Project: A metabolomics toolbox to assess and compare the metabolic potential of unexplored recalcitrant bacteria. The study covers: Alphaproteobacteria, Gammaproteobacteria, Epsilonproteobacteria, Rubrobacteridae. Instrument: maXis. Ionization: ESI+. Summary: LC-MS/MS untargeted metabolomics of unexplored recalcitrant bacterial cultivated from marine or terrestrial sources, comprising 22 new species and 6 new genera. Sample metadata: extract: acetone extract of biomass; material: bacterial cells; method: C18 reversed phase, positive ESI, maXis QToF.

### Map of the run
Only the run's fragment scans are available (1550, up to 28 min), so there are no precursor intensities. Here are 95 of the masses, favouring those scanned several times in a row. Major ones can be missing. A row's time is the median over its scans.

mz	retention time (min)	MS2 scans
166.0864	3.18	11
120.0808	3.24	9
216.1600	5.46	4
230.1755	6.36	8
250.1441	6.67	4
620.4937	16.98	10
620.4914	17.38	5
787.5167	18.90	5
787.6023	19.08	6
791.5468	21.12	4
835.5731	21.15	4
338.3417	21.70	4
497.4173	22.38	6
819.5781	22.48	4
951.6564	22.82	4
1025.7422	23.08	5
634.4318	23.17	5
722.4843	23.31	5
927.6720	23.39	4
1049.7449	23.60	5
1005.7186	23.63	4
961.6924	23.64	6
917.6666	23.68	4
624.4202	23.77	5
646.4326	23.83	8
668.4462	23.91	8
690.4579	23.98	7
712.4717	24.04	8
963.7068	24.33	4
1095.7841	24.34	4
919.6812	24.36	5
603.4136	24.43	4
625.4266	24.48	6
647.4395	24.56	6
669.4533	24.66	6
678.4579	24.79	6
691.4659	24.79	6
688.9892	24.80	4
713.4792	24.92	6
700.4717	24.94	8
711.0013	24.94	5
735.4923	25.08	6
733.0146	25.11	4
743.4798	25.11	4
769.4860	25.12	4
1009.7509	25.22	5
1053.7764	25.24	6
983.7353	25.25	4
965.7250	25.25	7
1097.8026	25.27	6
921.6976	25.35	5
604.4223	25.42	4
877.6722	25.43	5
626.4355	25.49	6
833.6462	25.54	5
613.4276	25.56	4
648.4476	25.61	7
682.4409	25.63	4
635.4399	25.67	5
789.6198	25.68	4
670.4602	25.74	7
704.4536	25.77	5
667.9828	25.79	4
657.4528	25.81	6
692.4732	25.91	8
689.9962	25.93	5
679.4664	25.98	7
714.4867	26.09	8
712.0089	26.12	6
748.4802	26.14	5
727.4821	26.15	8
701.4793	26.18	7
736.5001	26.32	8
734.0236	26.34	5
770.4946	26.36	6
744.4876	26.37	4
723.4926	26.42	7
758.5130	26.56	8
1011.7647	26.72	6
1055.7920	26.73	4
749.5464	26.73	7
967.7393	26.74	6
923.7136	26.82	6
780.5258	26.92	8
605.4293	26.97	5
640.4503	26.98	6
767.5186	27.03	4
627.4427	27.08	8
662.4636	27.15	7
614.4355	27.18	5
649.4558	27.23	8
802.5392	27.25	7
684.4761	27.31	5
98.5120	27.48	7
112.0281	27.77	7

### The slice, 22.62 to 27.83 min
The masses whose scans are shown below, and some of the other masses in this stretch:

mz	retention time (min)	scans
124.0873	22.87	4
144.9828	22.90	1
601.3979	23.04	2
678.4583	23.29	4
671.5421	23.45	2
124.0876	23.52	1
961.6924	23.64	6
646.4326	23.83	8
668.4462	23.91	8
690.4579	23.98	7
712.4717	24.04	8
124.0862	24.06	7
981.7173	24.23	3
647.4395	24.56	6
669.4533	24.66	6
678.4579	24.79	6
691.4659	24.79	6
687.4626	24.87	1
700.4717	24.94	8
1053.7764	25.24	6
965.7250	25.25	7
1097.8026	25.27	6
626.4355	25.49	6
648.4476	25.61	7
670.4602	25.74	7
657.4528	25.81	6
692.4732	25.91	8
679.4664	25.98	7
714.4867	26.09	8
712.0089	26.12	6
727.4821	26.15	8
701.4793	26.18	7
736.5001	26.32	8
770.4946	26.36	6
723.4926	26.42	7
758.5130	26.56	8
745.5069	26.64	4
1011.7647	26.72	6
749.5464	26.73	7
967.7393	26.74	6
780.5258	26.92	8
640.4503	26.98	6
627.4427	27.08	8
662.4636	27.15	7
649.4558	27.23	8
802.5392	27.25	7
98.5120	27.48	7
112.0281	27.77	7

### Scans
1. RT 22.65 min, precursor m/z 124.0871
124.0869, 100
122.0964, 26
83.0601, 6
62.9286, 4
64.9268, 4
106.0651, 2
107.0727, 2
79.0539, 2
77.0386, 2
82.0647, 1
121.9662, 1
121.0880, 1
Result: Tentative composition C6H10N3+. The call may need more than this one scan.

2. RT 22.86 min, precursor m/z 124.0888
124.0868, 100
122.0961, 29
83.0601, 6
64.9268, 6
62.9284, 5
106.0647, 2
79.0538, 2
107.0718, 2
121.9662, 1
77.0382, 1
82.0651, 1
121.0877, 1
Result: Tentative composition C6H10N3+.

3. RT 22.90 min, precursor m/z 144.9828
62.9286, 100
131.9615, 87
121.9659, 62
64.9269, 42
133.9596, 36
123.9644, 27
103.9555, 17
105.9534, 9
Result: Reads as inorganic or metal-containing ion.

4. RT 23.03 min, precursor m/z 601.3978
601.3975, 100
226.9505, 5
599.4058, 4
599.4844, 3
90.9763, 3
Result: Tentative composition C41H54NaO2+. This ion alone may not settle the call.

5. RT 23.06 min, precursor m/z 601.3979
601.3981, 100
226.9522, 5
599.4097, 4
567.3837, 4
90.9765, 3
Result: Tentative composition C41H54NaO2+. This ion alone may not settle the call.

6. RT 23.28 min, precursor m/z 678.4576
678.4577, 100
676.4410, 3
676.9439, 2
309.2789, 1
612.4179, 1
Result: Tentative composition C39H60N5O5+. This scan alone may not settle the call.

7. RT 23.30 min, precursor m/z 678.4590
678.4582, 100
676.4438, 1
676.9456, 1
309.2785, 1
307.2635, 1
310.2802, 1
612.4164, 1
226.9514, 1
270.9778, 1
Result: Tentative composition C39H60N5O5+. This scan alone may not settle the call.

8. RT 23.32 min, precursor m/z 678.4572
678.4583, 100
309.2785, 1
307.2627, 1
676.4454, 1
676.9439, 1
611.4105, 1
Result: Tentative composition C39H60N5O5+. This scan alone may not settle the call.

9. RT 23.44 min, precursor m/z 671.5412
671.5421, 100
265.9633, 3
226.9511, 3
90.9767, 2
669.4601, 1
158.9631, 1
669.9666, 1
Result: Reads as inorganic or metal-containing ion.

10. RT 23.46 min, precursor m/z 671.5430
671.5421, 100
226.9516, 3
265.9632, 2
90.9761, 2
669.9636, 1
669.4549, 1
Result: Reads as inorganic or metal-containing ion.

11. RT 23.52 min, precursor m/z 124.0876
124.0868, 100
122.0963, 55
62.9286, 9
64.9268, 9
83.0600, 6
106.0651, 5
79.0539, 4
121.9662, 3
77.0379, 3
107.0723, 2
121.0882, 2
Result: Tentative composition C6H10N3+.

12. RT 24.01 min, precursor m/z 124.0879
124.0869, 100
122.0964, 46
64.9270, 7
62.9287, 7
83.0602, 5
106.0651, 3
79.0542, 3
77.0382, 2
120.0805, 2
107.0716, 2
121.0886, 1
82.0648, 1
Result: Tentative composition C6H10N3+.

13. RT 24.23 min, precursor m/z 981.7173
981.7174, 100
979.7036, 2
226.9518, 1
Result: Tentative composition C54H102NaO13+. This ion alone may not settle the call.

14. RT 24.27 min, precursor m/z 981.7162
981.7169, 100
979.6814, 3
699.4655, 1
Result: Tentative composition C54H102NaO13+. This ion alone may not settle the call.

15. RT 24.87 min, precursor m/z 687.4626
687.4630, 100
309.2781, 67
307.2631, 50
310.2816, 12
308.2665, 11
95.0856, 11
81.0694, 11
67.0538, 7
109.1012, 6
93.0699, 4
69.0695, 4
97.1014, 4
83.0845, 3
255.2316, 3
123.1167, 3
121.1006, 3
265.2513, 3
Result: Low-mass fragments fit 97.1014 C7H13+, 69.0695 C5H9+. Formula candidates: C37H68O9P+, score 0.14. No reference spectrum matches.

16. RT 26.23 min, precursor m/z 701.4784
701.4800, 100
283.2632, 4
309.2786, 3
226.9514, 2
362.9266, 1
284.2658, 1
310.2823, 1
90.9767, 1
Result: Tentatively CCCCCCCCC=CCCCCCCCC(=O)OCCOCCOCCOCCOCCOCCOCCOCCOCCO or a related isomer (C36H70O11, [M+Na]+).
Peaks: 283.2632: C18H35O2+; 701.4800: C36H70NaO11+ precursor

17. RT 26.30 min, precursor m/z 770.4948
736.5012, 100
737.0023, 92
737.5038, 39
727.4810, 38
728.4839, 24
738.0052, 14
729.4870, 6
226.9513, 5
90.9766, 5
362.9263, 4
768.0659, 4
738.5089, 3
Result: Losses from the precursor: H2S to 736.5012, C2H2O to 728.4839. No formula scored well. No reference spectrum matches.

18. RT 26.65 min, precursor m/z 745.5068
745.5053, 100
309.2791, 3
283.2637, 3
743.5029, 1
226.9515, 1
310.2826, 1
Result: Tentative composition C38H74NaO12+.
Structure candidates for C38H74O12 [M+Na]+, most likely first: CCCCCCCCC=CCCCCCCCC(=O)OCCOCCOCCOCCOCCOCCOCCOCCOCCOCCO (in silico): 13%; other: 87%
Peaks: 283.2637: C18H35O2+

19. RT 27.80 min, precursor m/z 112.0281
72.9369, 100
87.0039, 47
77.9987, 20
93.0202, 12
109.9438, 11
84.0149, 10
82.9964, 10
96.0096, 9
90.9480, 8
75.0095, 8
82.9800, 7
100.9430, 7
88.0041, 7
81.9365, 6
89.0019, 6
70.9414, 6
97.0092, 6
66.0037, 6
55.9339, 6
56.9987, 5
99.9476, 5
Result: Low-mass fragments fit 96.0096 C4H2NO2+, 56.9987 C2HO2+. No formula scored well. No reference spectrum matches.

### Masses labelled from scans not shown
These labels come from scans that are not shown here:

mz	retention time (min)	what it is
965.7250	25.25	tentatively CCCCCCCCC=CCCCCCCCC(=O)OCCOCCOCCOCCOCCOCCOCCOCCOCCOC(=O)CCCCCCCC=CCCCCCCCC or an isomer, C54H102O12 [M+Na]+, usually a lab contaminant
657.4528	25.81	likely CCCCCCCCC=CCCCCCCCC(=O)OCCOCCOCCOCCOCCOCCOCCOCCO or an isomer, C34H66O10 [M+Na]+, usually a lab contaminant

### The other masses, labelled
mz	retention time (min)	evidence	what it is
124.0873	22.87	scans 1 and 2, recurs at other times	tentatively C6H10N3+ (perhaps background, or a peak's tail)
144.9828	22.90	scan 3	probably an inorganic or metal-containing ion
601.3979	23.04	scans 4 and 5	tentatively C41H54NaO2+
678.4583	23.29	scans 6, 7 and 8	tentatively C39H60N5O5+
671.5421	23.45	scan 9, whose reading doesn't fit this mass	unlabelled
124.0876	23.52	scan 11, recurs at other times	tentatively C6H10N3+ (perhaps background, or a peak's tail)
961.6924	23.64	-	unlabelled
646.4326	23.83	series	likely an ethoxylated polymer, in a series with steps of C2H4O
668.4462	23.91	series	likely an ethoxylated polymer, in a series with steps of C2H4O
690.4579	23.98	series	likely an ethoxylated polymer, in a series with steps of C2H4O
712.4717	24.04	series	likely an ethoxylated polymer, in a series with steps of C2H4O
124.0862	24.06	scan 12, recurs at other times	tentatively C6H10N3+ (perhaps background, or a peak's tail)
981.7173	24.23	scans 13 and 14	tentatively C54H102NaO13+
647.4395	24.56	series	likely an ethoxylated polymer, in a series with steps of C2H4O
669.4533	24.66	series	likely an ethoxylated polymer, in a series with steps of C2H4O
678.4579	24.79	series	likely an ethoxylated polymer, in a series with steps of C2H4O
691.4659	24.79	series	likely an ethoxylated polymer, in a series with steps of C2H4O
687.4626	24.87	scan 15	unlabelled
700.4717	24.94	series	likely an ethoxylated polymer, in a series with steps of C2H4O
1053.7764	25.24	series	likely an ethoxylated polymer, in a series with steps of C2H4O
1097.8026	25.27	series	likely an ethoxylated polymer, in a series with steps of C2H4O
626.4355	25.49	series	likely an ethoxylated polymer, in a series with steps of C2H4O
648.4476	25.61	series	likely an ethoxylated polymer, in a series with steps of C2H4O
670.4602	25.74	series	likely an ethoxylated polymer, in a series with steps of C2H4O
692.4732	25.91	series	likely an ethoxylated polymer, in a series with steps of C2H4O
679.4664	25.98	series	likely an ethoxylated polymer, in a series with steps of C2H4O
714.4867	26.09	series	likely an ethoxylated polymer, in a series with steps of C2H4O
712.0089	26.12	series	likely an ethoxylated polymer, in a series with steps of C2H4O
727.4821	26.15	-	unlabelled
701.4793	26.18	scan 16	tentatively CCCCCCCCC=CCCCCCCCC(=O)OCCOCCOCCOCCOCCOCCOCCOCCOCCO or an isomer, C36H70O11 [M+Na]+, usually a lab contaminant
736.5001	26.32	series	likely an ethoxylated polymer, in a series with steps of C2H4O
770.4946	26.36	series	likely an ethoxylated polymer, in a series with steps of C2H4O
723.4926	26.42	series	likely an ethoxylated polymer, in a series with steps of C2H4O
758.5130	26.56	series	likely an ethoxylated polymer, in a series with steps of C2H4O
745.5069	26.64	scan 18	tentatively C38H74NaO12+, in a PEG-type series, so probably a contaminant
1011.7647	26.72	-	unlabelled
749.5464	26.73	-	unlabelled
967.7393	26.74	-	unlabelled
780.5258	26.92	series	likely an ethoxylated polymer, in a series with steps of C2H4O
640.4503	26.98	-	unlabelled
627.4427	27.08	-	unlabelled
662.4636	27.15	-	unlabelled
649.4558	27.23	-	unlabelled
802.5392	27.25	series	likely an ethoxylated polymer, in a series with steps of C2H4O
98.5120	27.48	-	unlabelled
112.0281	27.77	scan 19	unlabelled